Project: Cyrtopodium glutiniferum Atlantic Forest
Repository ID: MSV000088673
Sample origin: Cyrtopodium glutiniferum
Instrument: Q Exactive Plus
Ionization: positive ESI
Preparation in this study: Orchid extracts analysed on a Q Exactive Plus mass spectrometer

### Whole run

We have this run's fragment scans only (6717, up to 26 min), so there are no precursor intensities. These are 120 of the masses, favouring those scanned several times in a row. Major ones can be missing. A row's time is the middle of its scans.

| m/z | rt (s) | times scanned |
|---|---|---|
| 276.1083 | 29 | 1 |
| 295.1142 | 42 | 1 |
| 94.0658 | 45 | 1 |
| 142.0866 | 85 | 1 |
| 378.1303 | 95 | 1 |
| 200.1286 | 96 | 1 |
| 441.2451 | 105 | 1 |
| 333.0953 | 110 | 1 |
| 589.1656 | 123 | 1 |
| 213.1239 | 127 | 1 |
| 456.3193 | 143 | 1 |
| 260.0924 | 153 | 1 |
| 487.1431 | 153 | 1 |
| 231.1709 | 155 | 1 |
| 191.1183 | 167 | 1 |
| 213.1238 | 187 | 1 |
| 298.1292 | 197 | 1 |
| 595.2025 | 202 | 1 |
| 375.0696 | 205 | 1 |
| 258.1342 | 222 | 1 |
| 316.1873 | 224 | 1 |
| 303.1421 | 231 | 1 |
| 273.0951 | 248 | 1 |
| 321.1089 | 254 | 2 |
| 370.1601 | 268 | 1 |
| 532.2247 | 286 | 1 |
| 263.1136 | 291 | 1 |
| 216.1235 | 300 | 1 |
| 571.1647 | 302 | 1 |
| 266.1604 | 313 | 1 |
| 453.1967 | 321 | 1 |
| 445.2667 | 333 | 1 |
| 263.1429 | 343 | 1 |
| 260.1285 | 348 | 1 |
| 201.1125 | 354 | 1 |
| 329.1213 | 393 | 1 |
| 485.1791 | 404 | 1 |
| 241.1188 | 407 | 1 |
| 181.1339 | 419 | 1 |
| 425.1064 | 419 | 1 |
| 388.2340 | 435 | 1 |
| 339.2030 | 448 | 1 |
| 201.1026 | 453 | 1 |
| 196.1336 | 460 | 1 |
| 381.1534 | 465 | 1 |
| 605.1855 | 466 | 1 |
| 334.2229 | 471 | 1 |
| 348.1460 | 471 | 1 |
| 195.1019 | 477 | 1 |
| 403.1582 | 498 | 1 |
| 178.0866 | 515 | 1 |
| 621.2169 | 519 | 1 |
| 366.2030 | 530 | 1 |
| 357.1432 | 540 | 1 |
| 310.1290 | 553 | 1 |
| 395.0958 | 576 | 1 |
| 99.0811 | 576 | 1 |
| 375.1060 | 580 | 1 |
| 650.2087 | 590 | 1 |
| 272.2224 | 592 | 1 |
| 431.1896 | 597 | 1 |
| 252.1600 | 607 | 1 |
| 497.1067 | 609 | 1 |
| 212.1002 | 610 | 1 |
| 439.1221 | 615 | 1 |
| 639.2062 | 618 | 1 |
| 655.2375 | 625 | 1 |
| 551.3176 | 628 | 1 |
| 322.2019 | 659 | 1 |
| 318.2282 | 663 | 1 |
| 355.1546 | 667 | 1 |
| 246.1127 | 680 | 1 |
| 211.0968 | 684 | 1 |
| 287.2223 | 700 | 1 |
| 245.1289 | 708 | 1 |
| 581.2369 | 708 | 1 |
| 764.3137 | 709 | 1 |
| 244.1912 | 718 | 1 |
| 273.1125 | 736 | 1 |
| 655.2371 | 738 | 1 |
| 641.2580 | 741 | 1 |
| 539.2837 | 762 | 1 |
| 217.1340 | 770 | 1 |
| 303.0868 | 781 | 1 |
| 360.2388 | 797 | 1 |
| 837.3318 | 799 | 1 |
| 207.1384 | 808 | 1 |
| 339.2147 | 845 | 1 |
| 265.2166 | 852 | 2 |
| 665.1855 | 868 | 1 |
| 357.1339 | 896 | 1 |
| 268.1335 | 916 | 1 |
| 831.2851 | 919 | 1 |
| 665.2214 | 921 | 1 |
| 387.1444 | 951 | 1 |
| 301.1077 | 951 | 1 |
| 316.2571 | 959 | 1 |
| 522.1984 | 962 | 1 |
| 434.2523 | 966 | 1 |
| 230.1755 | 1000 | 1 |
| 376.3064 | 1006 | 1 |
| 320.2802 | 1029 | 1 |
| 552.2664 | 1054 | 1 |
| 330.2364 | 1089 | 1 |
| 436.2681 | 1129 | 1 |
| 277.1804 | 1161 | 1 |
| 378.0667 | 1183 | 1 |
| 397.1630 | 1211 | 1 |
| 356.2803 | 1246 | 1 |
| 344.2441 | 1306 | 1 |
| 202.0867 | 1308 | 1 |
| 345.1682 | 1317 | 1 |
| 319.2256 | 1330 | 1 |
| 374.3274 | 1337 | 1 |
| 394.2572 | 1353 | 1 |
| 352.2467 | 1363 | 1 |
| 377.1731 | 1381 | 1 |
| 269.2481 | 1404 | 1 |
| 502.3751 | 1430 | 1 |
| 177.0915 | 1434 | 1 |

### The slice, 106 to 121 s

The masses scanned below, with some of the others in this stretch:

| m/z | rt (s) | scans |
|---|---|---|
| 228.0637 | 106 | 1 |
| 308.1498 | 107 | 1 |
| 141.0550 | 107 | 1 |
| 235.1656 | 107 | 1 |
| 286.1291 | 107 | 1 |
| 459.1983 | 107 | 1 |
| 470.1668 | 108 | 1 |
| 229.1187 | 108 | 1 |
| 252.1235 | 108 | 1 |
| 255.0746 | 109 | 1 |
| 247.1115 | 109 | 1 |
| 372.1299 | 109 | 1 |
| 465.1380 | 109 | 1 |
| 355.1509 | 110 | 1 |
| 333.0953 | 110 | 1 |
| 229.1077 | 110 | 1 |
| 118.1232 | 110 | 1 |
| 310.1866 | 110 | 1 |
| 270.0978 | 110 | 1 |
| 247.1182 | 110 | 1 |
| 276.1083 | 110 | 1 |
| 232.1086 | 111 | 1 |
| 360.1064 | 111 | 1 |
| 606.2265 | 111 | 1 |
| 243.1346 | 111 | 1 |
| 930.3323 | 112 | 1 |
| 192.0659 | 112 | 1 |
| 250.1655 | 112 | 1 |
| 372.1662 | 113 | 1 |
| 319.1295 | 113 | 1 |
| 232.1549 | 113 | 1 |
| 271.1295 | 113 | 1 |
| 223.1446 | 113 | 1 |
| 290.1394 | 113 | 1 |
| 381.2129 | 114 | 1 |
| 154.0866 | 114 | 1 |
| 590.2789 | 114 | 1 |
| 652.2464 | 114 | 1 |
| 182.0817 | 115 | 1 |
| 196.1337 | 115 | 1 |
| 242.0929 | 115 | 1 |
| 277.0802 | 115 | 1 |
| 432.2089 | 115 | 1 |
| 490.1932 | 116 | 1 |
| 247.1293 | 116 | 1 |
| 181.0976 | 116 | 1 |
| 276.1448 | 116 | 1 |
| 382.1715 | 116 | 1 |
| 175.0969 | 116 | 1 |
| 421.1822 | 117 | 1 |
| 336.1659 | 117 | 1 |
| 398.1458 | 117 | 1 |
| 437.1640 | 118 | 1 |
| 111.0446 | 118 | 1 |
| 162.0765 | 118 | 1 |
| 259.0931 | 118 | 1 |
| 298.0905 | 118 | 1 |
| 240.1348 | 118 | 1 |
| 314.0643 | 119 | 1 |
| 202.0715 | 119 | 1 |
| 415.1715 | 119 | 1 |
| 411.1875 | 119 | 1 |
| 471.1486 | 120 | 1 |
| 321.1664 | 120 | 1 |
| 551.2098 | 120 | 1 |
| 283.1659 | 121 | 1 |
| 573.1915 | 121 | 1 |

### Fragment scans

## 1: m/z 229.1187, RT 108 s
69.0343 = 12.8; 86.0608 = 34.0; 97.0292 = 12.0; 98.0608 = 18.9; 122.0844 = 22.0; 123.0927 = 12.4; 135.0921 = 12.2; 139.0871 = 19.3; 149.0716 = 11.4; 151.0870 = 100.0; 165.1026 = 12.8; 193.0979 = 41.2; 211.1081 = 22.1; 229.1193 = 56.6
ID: C10H17N2O4+; most likely C10H16N2O4 as [M+H]+. No structure assigned. Class: Diazines.
Peaks: 69.0343 C4H5O+ | 86.0608 C4H8NO+ | 97.0292 C5H5O2+ | 98.0608 C5H8NO+ | 122.0844 C7H10N2+• | 123.0927 C7H11N2+ | 135.0921 C8H11N2+ (C2H6O4 lost) | 139.0871 C7H11N2O+ (C3H6O3 lost) | 149.0716 C8H9N2O+ | 151.0870 C8H11N2O+ (C2H6O3 lost) | 165.1026 C9H13N2O+ (CH2O2 + H2O lost) | 193.0979 C10H13N2O2+ (2 H2O lost) | 211.1081 C10H15N2O3+ (H2O lost) | 229.1193 C10H17N2O4+ (precursor)

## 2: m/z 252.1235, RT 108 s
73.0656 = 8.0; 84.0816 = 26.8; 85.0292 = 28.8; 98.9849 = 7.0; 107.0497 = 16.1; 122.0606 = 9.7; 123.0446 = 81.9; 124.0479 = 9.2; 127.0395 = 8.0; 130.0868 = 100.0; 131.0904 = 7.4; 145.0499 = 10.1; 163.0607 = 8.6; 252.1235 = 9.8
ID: C13H18NO4+; most likely C13H17NO4 as [M+H]+. No structure assigned.
Peaks: 73.0656 C4H9O+ | 84.0816 C5H10N+ | 85.0292 C4H5O2+ | 107.0497 C7H7O+ | 122.0606 C7H8NO+ | 123.0446 C7H7O2+ | 127.0395 C6H7O3+ | 130.0868 C6H12NO2+ | 145.0499 C6H9O4+ | 252.1235 C13H18NO4+ (precursor)

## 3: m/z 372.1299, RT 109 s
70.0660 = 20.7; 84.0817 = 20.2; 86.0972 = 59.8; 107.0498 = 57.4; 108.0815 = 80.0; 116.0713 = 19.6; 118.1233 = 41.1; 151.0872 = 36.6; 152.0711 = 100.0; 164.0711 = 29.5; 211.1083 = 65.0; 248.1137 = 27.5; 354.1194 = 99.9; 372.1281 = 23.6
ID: C16H22NO9+; most likely C16H21NO9 as [M+H]+. No structure assigned.
Peaks: 70.0660 C4H8N+ | 84.0817 C5H10N+ | 86.0972 C5H12N+ | 107.0498 C7H7O+ | 108.0815 C7H10N+ | 116.0713 C5H10NO2+ | 118.1233 C6H16NO+ | 152.0711 C8H10NO2+ | 164.0711 C9H10NO2+ | 248.1137 C10H18NO6+ | 354.1194 C16H20NO8+ (H2O lost) | 372.1281 C16H22NO9+ (precursor)

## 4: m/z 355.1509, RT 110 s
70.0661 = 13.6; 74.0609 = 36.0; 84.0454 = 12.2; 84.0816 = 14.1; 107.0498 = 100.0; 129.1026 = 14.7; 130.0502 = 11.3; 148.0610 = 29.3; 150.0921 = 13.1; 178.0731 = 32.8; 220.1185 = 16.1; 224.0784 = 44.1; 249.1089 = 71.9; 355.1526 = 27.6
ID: C16H23N2O7+; most likely C16H22N2O7 as [M+H]+. No structure assigned.
Peaks: 70.0661 C4H8N+ | 74.0609 C3H8NO+ | 84.0454 C4H6NO+ | 84.0816 C5H10N+ | 107.0498 C7H7O+ | 129.1026 C6H13N2O+ | 130.0502 C5H8NO3+ | 148.0610 C5H10NO4+ | 150.0921 C9H12NO+ | 220.1185 C9H18NO5+ | 224.0784 C7H14NO7+ | 249.1089 C9H17N2O6+ | 355.1526 C16H23N2O7+ (precursor)

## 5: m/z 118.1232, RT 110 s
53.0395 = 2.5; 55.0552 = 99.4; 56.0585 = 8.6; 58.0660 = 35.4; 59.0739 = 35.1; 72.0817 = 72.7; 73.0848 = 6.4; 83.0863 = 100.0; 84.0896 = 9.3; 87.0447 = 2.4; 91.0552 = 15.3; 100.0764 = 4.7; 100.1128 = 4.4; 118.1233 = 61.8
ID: C6H16NO+; most likely C6H15NO as [M+H]+. No structure assigned.
Peaks: 55.0552 C4H7+ | 58.0660 C3H8N+ (C3H8O lost) | 72.0817 C4H10N+ (C2H6O lost) | 83.0863 C6H11+ (H2O + NH3 lost) | 100.1128 C6H14N+ (H2O lost) | 118.1233 C6H16NO+ (precursor)
Ranked candidates for C6H15NO [M+H]+: 10% 6-Amino-1-hexanol, NCCCCCCO | 90% not listed

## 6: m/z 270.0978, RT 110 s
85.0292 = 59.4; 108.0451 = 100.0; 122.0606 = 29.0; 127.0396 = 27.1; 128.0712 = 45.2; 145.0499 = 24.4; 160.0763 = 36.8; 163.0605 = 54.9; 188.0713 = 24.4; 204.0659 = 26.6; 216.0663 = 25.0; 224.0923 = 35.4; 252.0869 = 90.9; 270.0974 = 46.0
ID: Composition C12H16NO6+; not identified further.
Peaks: 85.0292 C4H5O2+ | 108.0451 C6H6NO+ | 122.0606 C7H8NO+ | 127.0396 C6H7O3+ | 128.0712 C6H10NO2+ | 145.0499 C6H9O4+ | 160.0763 C10H10NO+ | 163.0605 C6H11O5+ | 188.0713 C11H10NO2+ | 204.0659 C11H10NO3+ | 216.0663 C12H10NO3+ (3 H2O lost) | 224.0923 C11H14NO4+ (CH2O2 lost) | 270.0974 C12H16NO6+ (precursor)

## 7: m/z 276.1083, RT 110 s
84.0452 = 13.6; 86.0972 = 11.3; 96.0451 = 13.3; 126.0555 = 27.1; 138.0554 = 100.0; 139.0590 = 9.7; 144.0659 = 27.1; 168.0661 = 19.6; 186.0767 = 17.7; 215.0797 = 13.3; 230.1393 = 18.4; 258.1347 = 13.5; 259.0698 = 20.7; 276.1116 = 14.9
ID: [M+H-H2O]+ of C11H19NO8; a weak lead is N-Acetylmuramic Acid, CC(=O)NC1C(O)OC(CO)C(O)C1OC(C)C(=O)O or something close to it. Class: Organooxygen compounds.
Peaks: 84.0452 C4H6NO+ | 86.0972 C5H12N+ | 96.0451 C5H6NO+ | 126.0555 C6H8NO2+ | 138.0554 C7H8NO2+ | 144.0659 C6H10NO3+ | 168.0661 C8H10NO3+ | 186.0767 C8H12NO4+ (C3H6O3 lost) | 215.0797 C9H13NO5+• | 276.1116 C11H18NO7+ (precursor)
Ranked candidates: 34% N-Acetylmuramic Acid, CC(=O)NC1C(O)OC(CO)C(O)C1OC(C)C(=O)O as [M+H-H2O]+ | 17% CC(O)=NC1C2OCC(O2)C(O)C1OC(C)C(=O)O as [M+H]+ | 49% not listed

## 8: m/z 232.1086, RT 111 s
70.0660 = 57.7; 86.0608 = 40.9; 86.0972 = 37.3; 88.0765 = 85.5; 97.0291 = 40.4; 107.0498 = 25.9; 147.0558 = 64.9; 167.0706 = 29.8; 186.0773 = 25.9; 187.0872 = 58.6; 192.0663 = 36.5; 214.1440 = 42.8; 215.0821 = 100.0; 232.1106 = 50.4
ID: Composition C12H14N3O2+; not identified further.
Peaks: 70.0660 C4H8N+ | 86.0608 C4H8NO+ | 88.0765 C4H10NO+ | 97.0291 C5H5O2+ | 107.0498 C7H7O+ | 147.0558 C8H7N2O+ (C4H7NO lost) | 167.0706 C7H9N3O2+• | 187.0872 C11H11N2O+ (CH3NO lost) | 215.0821 C12H11N2O2+ (NH3 lost) | 232.1106 C12H14N3O2+ (precursor)

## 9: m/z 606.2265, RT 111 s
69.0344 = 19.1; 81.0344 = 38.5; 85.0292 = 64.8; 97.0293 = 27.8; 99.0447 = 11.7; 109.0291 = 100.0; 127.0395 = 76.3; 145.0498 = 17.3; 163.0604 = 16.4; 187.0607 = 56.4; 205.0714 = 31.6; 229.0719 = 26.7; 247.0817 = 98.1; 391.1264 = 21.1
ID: C22H40NO18+; most likely C22H36O18 as [M+NH4]+. No structure assigned. Class: Organooxygen compounds.
Peaks: 69.0344 C4H5O+ | 81.0344 C5H5O+ | 85.0292 C4H5O2+ | 97.0293 C5H5O2+ | 99.0447 C5H7O2+ | 109.0291 C6H5O2+ | 127.0395 C6H7O3+ | 145.0498 C6H9O4+ | 163.0604 C6H11O5+ | 187.0607 C8H11O5+ | 205.0714 C8H13O6+ | 229.0719 C10H13O6+ | 247.0817 C10H15O7+

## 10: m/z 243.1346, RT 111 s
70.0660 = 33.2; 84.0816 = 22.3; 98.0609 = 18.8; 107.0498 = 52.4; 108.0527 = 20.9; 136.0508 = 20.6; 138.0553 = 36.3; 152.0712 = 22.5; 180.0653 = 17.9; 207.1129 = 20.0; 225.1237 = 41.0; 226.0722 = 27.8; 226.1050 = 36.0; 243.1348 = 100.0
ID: Composition C11H19N2O4+; not identified further.
Peaks: 70.0660 C4H8N+ | 84.0816 C5H10N+ | 98.0609 C5H8NO+ | 107.0498 C7H7O+ | 138.0553 C7H8NO2+ | 152.0712 C8H10NO2+ (C3H9NO2 lost) | 225.1237 C11H17N2O3+ (H2O lost) | 243.1348 C11H19N2O4+ (precursor)

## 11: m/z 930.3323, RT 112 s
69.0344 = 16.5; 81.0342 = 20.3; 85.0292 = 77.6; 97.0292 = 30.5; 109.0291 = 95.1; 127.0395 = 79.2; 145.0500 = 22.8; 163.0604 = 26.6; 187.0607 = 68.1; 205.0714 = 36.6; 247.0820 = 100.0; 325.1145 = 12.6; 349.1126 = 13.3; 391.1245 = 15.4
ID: C34H60NO28+; most likely C34H56O28 as [M+NH4]+. No structure assigned. Class: Organooxygen compounds.
Peaks: 69.0344 C4H5O+ | 81.0342 C5H5O+ | 85.0292 C4H5O2+ | 97.0292 C5H5O2+ | 109.0291 C6H5O2+ | 127.0395 C6H7O3+ | 145.0500 C6H9O4+ | 163.0604 C6H11O5+ | 187.0607 C8H11O5+ | 205.0714 C8H13O6+ | 247.0820 C10H15O7+ | 325.1145 C12H21O10+ | 349.1126 C24H15NO2+•

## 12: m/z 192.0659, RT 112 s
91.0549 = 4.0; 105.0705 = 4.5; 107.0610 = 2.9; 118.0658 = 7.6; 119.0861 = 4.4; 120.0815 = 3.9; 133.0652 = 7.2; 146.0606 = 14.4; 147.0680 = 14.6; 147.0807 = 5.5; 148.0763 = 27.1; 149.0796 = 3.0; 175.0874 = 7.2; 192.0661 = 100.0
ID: Composition C10H10NO3+; not identified further.
Peaks: 91.0549 C7H7+ | 105.0705 C8H9+ (C2HNO3 lost) | 118.0658 C8H8N+ (C2H2O3 lost) | 120.0815 C8H10N+ (C2O3 lost) | 133.0652 C9H9O+ (CHNO2 lost) | 146.0606 C9H8NO+ (CH2O2 lost) | 147.0680 C9H9NO+• | 148.0763 C9H10NO+ (CO2 lost) | 192.0661 C10H10NO3+ (precursor)

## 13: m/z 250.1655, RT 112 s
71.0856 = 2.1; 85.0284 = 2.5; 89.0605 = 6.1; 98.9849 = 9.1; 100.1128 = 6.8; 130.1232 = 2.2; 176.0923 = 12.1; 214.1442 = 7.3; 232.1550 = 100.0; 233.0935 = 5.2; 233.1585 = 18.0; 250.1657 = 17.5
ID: C11H24NO5+; most likely C11H23NO5 as [M+H]+. No structure assigned. Class: Organooxygen compounds.
Peaks: 89.0605 C4H9O2+ | 100.1128 C6H14N+ | 176.0923 C7H14NO4+ (C4H10O lost) | 214.1442 C11H20NO3+ (2 H2O lost) | 232.1550 C11H22NO4+ (H2O lost) | 250.1657 C11H24NO5+ (precursor)

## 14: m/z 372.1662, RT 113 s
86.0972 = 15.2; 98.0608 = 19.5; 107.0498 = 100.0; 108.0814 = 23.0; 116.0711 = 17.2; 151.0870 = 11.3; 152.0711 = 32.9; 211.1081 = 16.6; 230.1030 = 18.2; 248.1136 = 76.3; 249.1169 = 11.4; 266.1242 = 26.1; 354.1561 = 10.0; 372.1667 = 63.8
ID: Tentative composition C17H26NO8+.
Peaks: 86.0972 C5H12N+ | 98.0608 C5H8NO+ | 107.0498 C7H7O+ | 108.0814 C7H10N+ | 116.0711 C5H10NO2+ | 152.0711 C8H10NO2+ | 230.1030 C10H16NO5+ | 248.1136 C10H18NO6+ | 266.1242 C10H20NO7+ | 354.1561 C17H24NO7+ (H2O lost) | 372.1667 C17H26NO8+ (precursor)

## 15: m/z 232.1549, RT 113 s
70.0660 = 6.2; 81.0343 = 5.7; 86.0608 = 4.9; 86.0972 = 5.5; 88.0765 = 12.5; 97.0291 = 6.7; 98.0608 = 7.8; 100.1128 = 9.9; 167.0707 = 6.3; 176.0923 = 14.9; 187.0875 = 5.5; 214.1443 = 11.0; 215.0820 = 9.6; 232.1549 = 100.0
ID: Composition C11H22NO4+; not identified further.
Peaks: 70.0660 C4H8N+ | 81.0343 C5H5O+ | 86.0608 C4H8NO+ | 86.0972 C5H12N+ | 88.0765 C4H10NO+ | 97.0291 C5H5O2+ | 98.0608 C5H8NO+ | 100.1128 C6H14N+ | 176.0923 C7H14NO4+ (C4H8 lost) | 214.1443 C11H20NO3+ (H2O lost) | 232.1549 C11H22NO4+ (precursor)

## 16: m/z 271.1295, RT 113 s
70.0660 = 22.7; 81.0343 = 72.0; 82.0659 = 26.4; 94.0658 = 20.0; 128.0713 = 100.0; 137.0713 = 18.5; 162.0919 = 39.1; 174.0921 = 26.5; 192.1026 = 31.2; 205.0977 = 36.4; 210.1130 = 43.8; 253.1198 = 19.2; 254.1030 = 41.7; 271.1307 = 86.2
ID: Composition C12H19N2O5+; not identified further.
Peaks: 70.0660 C4H8N+ | 81.0343 C5H5O+ | 82.0659 C5H8N+ | 94.0658 C6H8N+ | 128.0713 C6H10NO2+ | 137.0713 C7H9N2O+ | 162.0919 C10H12NO+ | 174.0921 C11H12NO+ | 192.1026 C11H14NO2+ (CH5NO3 lost) | 205.0977 C11H13N2O2+ | 210.1130 C11H16NO3+ (CH3NO2 lost) | 253.1198 C12H17N2O4+ (H2O lost) | 254.1030 C12H16NO5+ (NH3 lost) | 271.1307 C12H19N2O5+ (precursor)

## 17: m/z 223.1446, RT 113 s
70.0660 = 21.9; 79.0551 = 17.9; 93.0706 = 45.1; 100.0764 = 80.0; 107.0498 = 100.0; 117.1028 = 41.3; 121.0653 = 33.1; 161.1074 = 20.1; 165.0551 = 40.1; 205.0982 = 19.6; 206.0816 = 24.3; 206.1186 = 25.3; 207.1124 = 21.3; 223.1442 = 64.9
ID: Composition C12H19N2O2+; not identified further.
Peaks: 70.0660 C4H8N+ | 79.0551 C6H7+ | 93.0706 C7H9+ | 100.0764 C5H10NO+ | 107.0498 C7H7O+ | 117.1028 C5H13N2O+ | 121.0653 C8H9O+ | 161.1074 C10H13N2+ (C2H6O2 lost) | 206.1186 C12H16NO2+ (NH3 lost) | 223.1442 C12H19N2O2+ (precursor)

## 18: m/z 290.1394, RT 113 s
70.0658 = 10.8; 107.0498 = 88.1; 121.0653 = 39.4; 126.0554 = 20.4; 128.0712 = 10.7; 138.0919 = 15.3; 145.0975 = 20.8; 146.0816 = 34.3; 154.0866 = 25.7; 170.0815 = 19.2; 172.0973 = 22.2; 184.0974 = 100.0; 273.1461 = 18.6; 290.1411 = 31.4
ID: Composition C16H20NO4+; not identified further.
Peaks: 70.0658 C4H8N+ | 107.0498 C7H7O+ | 121.0653 C8H9O+ | 126.0554 C6H8NO2+ | 128.0712 C6H10NO2+ | 138.0919 C8H12NO+ | 146.0816 C6H12NO3+ | 154.0866 C8H12NO2+ | 170.0815 C8H12NO3+ | 172.0973 C8H14NO3+ | 184.0974 C9H14NO3+ | 290.1411 C16H20NO4+ (precursor)

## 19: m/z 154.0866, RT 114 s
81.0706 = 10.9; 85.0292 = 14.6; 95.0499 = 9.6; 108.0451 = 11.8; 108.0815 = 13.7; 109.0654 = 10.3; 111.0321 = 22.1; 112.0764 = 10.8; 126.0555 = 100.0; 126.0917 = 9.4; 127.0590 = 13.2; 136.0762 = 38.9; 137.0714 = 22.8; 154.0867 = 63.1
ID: Composition C8H12NO2+; not identified further.
Peaks: 81.0706 C6H9+ (C2H3NO2 lost) | 85.0292 C4H5O2+ (C4H7N lost) | 95.0499 C6H7O+ (C2H5NO lost) | 108.0451 C6H6NO+ (C2H6O lost) | 108.0815 C7H10N+ (CH2O2 lost) | 109.0654 C7H9O+ (CH3NO lost) | 111.0321 C5H5NO2+• | 112.0764 C6H10NO+ (C2H2O lost) | 126.0555 C6H8NO2+ (C2H4 lost) | 126.0917 C7H12NO+ (CO lost) | 136.0762 C8H10NO+ (H2O lost) | 154.0867 C8H12NO2+ (precursor)

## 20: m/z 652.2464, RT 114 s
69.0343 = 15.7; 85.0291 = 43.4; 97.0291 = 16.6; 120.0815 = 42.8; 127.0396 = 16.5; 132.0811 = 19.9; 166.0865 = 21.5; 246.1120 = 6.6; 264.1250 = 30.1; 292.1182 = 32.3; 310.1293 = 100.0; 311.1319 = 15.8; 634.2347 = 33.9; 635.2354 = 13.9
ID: C27H42NO17+; most likely C27H41NO17 as [M+H]+. No structure assigned.
Peaks: 69.0343 C4H5O+ | 85.0291 C4H5O2+ | 97.0291 C5H5O2+ | 120.0815 C8H10N+ | 127.0396 C6H7O3+ | 132.0811 C9H10N+ | 166.0865 C9H12NO2+ | 264.1250 C14H18NO4+ | 310.1293 C15H20NO6+

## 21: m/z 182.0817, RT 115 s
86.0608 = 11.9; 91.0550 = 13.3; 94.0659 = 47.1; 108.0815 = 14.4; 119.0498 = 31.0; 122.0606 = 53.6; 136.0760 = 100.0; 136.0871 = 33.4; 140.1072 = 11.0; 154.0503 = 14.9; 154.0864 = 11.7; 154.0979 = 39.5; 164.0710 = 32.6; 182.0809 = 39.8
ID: C9H12NO3+; most likely C9H11NO3 as [M+H]+. No structure assigned.
Peaks: 86.0608 C4H8NO+ (C5H4O2 lost) | 91.0550 C7H7+ (C2H5NO3 lost) | 94.0659 C6H8N+ (C3H4O3 lost) | 108.0815 C7H10N+ (C2H2O3 lost) | 119.0498 C8H7O+ (CH5NO2 lost) | 122.0606 C7H8NO+ (C2H4O2 lost) | 136.0760 C8H10NO+ (CH2O2 lost) | 154.0503 C7H8NO3+ (C2H4 lost) | 154.0864 C8H12NO2+ (CO lost) | 164.0710 C9H10NO2+ (H2O lost) | 182.0809 C9H12NO3+ (precursor)
Ranked candidates for C9H11NO3 [M+H]+: 14% Tyrosine, NC(Cc1ccc(O)cc1)C(=O)O | 4% 3-Amino-3-(4-hydroxyphenyl)propionic acid, NC(CC(=O)O)c1ccc(O)cc1 | 3% N-[furan-2-yl(hydroxy)methyl]-2-methylprop-2-enamide, C=C(C)C(=O)NC(O)c1ccco1 | 79% not listed

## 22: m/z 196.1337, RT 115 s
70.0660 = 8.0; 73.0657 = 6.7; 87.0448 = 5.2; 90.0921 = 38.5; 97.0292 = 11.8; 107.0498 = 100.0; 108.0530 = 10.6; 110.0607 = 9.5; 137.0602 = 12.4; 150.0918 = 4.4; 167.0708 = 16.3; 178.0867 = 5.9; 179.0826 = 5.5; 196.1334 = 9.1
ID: Composition C11H18NO2+; not identified further.
Peaks: 70.0660 C4H8N+ | 73.0657 C4H9O+ | 87.0448 C4H7O2+ | 90.0921 C4H12NO+ | 97.0292 C5H5O2+ (C6H13N lost) | 107.0498 C7H7O+ (C4H11NO lost) | 110.0607 C6H8NO+ (C5H10O lost) | 137.0602 C8H9O2+ (C3H9N lost) | 150.0918 C9H12NO+ (C2H6O lost) | 196.1334 C11H18NO2+ (precursor)

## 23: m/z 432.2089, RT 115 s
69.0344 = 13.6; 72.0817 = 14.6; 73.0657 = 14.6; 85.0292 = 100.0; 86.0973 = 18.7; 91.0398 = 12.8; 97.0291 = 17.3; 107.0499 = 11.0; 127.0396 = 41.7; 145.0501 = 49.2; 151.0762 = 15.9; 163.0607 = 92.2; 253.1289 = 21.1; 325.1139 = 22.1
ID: C16H34NO12+; most likely C16H30O12 as [M+NH4]+. No structure assigned.
Peaks: 69.0344 C4H5O+ | 73.0657 C4H9O+ | 85.0292 C4H5O2+ | 91.0398 C3H7O3+ | 97.0291 C5H5O2+ | 107.0499 C7H7O+ | 127.0396 C6H7O3+ | 145.0501 C6H9O4+ | 151.0762 C9H11O2+ | 163.0607 C6H11O5+ | 253.1289 C10H21O7+

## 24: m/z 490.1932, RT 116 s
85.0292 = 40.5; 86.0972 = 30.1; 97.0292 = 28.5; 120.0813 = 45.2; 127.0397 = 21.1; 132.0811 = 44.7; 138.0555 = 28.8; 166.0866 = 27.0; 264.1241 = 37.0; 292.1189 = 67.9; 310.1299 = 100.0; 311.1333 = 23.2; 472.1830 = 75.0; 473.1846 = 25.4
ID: C21H32NO12+; most likely C21H31NO12 as [M+H]+. No structure assigned.
Peaks: 85.0292 C4H5O2+ | 86.0972 C5H12N+ | 97.0292 C5H5O2+ | 120.0813 C8H10N+ | 127.0397 C6H7O3+ | 132.0811 C9H10N+ | 138.0555 C7H8NO2+ | 166.0866 C9H12NO2+ | 264.1241 C14H18NO4+ | 292.1189 C15H18NO5+ | 310.1299 C15H20NO6+ | 472.1830 C21H30NO11+ (H2O lost)
Ranked candidates for C21H31NO12 [M+H]+: 19% O=C(O)C(Cc1ccccc1)NCC1(O)OCC(O)C(OC2OC(CO)C(O)C(O)C2O)C1O | 5% O=C(O)C(Cc1ccccc1)NCC1(O)OC(CO)C(OC2OC(CO)C(O)C(O)C2O)C1O (in silico) | 76% not listed

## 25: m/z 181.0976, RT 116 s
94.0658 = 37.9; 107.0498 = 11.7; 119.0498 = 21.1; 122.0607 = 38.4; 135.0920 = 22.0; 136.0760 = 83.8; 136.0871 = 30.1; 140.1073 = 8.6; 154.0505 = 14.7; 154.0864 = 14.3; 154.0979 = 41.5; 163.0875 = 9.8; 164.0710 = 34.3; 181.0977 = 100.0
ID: Composition C9H13N2O2+; not identified further.
Peaks: 94.0658 C6H8N+ (C3H5NO2 lost) | 107.0498 C7H7O+ (C2H6N2O lost) | 119.0498 C8H7O+ (CH6N2O lost) | 122.0607 C7H8NO+ (C2H5NO lost) | 135.0920 C8H11N2+ (CH2O2 lost) | 136.0760 C8H10NO+ (CH3NO lost) | 154.0864 C8H12NO2+ (HCN lost) | 163.0875 C9H11N2O+ (H2O lost) | 164.0710 C9H10NO2+ (NH3 lost) | 181.0977 C9H13N2O2+ (precursor)

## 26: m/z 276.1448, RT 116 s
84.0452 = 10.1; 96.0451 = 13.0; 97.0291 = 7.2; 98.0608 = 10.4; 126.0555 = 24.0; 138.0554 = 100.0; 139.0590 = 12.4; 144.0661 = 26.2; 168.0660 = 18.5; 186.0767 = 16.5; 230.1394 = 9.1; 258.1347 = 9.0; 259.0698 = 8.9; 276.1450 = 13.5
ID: Composition C12H22NO6+; not identified further.
Peaks: 84.0452 C4H6NO+ | 96.0451 C5H6NO+ | 97.0291 C5H5O2+ | 98.0608 C5H8NO+ | 126.0555 C6H8NO2+ | 138.0554 C7H8NO2+ | 144.0661 C6H10NO3+ | 186.0767 C8H12NO4+ (C4H10O2 lost) | 230.1394 C11H20NO4+ (CH2O2 lost) | 258.1347 C12H20NO5+ (H2O lost) | 276.1450 C12H22NO6+ (precursor)
Ranked candidates: 18% CC(=O)NC1C(OC2CCC2)OC(CO)C(O)C1O as [M+H]+ | 9% CC(C)CC(NC(C=O)C(O)C(O)C(O)CO)C(=O)O as [M+H-H2O]+ | 73% not listed

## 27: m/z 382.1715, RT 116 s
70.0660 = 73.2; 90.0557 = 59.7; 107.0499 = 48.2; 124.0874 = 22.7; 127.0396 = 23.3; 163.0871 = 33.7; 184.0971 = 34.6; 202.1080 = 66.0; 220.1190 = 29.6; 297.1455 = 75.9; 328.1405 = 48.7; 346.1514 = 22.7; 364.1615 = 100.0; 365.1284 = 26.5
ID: C15H28NO10+; most likely C15H27NO10 as [M+H]+. No structure assigned.
Peaks: 70.0660 C4H8N+ | 90.0557 C3H8NO2+ | 107.0499 C7H7O+ | 127.0396 C6H7O3+ | 184.0971 C9H14NO3+ | 202.1080 C9H16NO4+ | 220.1190 C9H18NO5+ | 328.1405 C15H22NO7+ (3 H2O lost) | 346.1514 C15H24NO8+ (2 H2O lost) | 364.1615 C15H26NO9+ (H2O lost)

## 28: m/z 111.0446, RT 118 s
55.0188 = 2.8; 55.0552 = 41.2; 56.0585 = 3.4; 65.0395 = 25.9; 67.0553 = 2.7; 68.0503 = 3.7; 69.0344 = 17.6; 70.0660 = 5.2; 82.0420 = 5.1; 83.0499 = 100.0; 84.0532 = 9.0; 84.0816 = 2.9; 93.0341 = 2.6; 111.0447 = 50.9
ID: C6H7O2+; most likely C6H6O2 as [M+H]+. No structure assigned.
Peaks: 55.0552 C4H7+ (C2O2 lost) | 65.0395 C5H5+ (CH2O2 lost) | 69.0344 C4H5O+ (C2H2O lost) | 83.0499 C5H7O+ (CO lost) | 111.0447 C6H7O2+ (precursor)
Ranked candidates for C6H6O2 [M+H]+: 12% 2-Furanacetaldehyde, O=CCc1ccco1 | 5% Hydroquinone, Oc1ccc(O)cc1 | 4% Resorcinol, Oc1cccc(O)c1 | 3% 2-(furan-3-yl)acetaldehyde, O=CCc1ccoc1 | 76% not listed

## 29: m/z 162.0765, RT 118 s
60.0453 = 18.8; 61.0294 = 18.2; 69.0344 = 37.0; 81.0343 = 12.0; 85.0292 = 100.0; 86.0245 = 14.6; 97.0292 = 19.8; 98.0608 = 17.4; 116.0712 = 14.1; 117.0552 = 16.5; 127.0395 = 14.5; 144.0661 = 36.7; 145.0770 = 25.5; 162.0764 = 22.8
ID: Composition C6H12NO4+; not identified further.
Peaks: 60.0453 C2H6NO+ | 61.0294 C2H5O2+ | 69.0344 C4H5O+ (C2H7NO3 lost) | 81.0343 C5H5O+ | 85.0292 C4H5O2+ (C2H7NO2 lost) | 86.0245 C3H4NO2+ (C3H8O2 lost) | 97.0292 C5H5O2+ | 98.0608 C5H8NO+ (CH2O2 + H2O lost) | 116.0712 C5H10NO2+ (CH2O2 lost) | 117.0552 C5H9O3+ (CH3NO lost) | 127.0395 C6H7O3+ (H2O + NH3 lost) | 144.0661 C6H10NO3+ (H2O lost) | 162.0764 C6H12NO4+ (precursor)
Ranked candidates for C6H13NO5 [M+H-H2O]+: 13% 2-amino-6-(hydroxymethyl)oxane-3,4,5-triol, NC1OC(CO)C(O)C(O)C1O | 4% 2-amino-5-[(1R)-1,2-dihydroxyethyl]oxolane-3,4-diol, NC1OC(C(O)CO)C(O)C1O | 3% 2-[amino(hydroxy)methyl]-5-(hydroxymethyl)oxolane-3,4-diol, NC(O)C1OC(CO)C(O)C1O | 3% 3-amino-3-deoxy-glucopyranose, NC1C(O)C(O)OC(CO)C1O | 77% not listed

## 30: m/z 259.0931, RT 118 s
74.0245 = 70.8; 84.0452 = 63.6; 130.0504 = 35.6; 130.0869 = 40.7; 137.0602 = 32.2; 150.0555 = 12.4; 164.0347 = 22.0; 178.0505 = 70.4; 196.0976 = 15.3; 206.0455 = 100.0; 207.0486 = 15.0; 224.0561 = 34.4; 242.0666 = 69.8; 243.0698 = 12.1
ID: Composition C10H15N2O6+; not identified further.
Peaks: 74.0245 C2H4NO2+ | 84.0452 C4H6NO+ | 130.0504 C5H8NO3+ | 130.0869 C6H12NO2+ | 137.0602 C8H9O2+ | 150.0555 C8H8NO2+ | 164.0347 C8H6NO3+ | 178.0505 C9H8NO3+ | 206.0455 C10H8NO4+ (2 H2O + NH3 lost) | 224.0561 C10H10NO5+ (H2O + NH3 lost) | 242.0666 C10H12NO6+ (NH3 lost)

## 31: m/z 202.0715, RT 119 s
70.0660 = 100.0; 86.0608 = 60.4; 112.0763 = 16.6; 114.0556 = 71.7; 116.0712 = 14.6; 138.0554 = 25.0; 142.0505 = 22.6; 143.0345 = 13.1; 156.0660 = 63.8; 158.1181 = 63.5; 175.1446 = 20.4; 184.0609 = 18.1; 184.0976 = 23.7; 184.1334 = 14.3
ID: C8H12NO5+; most likely C8H11NO5 as [M+H]+. No structure assigned.
Peaks: 70.0660 C4H8N+ | 86.0608 C4H8NO+ | 112.0763 C6H10NO+ (C2H2O4 lost) | 114.0556 C5H8NO2+ (C3H4O3 lost) | 116.0712 C5H10NO2+ (C3H2O3 lost) | 138.0554 C7H8NO2+ (CH2O2 + H2O lost) | 142.0505 C6H8NO3+ (C2H4O2 lost) | 143.0345 C6H7O4+ (C2H5NO lost) | 156.0660 C7H10NO3+ (CH2O2 lost) | 184.0609 C8H10NO4+ (H2O lost)
Ranked candidates for C8H11NO5 [M+H]+: 29% 1-(2-carboxyacetyl)pyrrolidine-2-carboxylic acid, O=C(O)CC(=O)N1CCCC1C(=O)O | 71% not listed

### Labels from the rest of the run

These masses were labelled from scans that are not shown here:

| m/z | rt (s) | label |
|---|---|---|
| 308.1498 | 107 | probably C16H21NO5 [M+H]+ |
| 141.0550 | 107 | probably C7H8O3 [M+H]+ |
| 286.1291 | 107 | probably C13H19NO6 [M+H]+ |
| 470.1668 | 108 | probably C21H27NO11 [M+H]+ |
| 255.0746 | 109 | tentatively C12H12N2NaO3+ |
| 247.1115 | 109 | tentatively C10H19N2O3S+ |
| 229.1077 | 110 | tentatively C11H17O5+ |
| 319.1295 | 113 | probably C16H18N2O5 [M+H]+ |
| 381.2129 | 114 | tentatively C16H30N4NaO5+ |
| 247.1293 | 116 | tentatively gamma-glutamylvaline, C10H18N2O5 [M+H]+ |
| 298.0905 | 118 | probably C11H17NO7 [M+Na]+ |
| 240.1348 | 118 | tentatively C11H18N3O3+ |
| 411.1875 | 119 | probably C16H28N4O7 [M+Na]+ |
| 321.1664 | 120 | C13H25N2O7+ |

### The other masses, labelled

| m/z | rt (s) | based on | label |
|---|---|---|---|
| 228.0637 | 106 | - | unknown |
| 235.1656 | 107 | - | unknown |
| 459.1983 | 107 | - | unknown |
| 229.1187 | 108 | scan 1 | probably C10H16N2O4 [M+H]+ |
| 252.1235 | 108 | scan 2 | probably C13H17NO4 [M+H]+ |
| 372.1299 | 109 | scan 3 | probably C16H21NO9 [M+H]+ |
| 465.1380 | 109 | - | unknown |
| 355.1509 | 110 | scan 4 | probably C16H22N2O7 [M+H]+ |
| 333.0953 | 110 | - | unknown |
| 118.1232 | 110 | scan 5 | probably C6H15NO [M+H]+ |
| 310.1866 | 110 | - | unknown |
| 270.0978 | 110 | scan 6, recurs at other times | C12H16NO6+ (perhaps background, or a peak's tail) |
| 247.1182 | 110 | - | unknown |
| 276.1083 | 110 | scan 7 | tentatively N-Acetylmuramic Acid or an isomer, C11H19NO8 [M+H-H2O]+ |
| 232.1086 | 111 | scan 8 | C12H14N3O2+ |
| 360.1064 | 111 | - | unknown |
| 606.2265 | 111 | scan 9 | probably C22H36O18 [M+NH4]+ |
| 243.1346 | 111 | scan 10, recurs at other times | C11H19N2O4+ (perhaps background, or a peak's tail) |
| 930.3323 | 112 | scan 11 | probably C34H56O28 [M+NH4]+ |
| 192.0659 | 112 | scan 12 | C10H10NO3+ |
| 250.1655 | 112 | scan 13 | probably C11H23NO5 [M+H]+ |
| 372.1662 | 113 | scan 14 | tentatively C17H26NO8+ |
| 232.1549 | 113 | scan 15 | C11H22NO4+ |
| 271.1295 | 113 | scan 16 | C12H19N2O5+ |
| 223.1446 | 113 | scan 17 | C12H19N2O2+ |
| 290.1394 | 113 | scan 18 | C16H20NO4+ |
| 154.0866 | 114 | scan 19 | C8H12NO2+ |
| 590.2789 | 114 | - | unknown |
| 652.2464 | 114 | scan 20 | probably C27H41NO17 [M+H]+ |
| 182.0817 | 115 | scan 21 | probably C9H11NO3 [M+H]+ |
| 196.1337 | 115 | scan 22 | C11H18NO2+ |
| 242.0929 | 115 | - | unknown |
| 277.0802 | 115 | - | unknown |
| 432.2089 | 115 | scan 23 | probably C16H30O12 [M+NH4]+ |
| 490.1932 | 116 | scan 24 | probably C21H31NO12 [M+H]+ |
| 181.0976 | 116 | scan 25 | C9H13N2O2+ |
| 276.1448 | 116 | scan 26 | C12H22NO6+ |
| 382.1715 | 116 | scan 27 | probably C15H27NO10 [M+H]+ |
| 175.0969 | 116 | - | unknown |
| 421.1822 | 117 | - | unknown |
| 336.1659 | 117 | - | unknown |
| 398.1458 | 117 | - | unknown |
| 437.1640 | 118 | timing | probably [M+Na]+ of the molecule that gives 432.2089 (C16H30O12) |
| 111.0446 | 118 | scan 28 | probably C6H6O2 [M+H]+ |
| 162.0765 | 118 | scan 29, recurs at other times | C6H12NO4+ (perhaps background, or a peak's tail) |
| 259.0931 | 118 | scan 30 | C10H15N2O6+ |
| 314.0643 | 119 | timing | probably [M+K]+ of the molecule that gives 298.0905 (C11H17NO7) |
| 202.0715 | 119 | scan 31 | probably C8H11NO5 [M+H]+ |
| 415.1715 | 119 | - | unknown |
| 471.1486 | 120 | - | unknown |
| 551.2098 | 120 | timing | probably [2M+H]+ of the molecule that gives 298.0905 (C11H17NO7) |
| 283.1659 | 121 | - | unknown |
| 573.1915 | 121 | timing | probably [2M+Na]+ of the molecule that gives 298.0905 (C11H17NO7) |

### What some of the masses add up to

- At 115 s, 2 masses probably come from one molecule, C16H30O12: 432.2089 [M+NH4]+ and 437.1640 [M+Na]+.
- At 118 s, 4 masses probably come from one molecule, C11H17NO7: 298.0905 [M+Na]+, 314.0643 [M+K]+, 551.2098 [2M+H]+ and 573.1915 [2M+Na]+.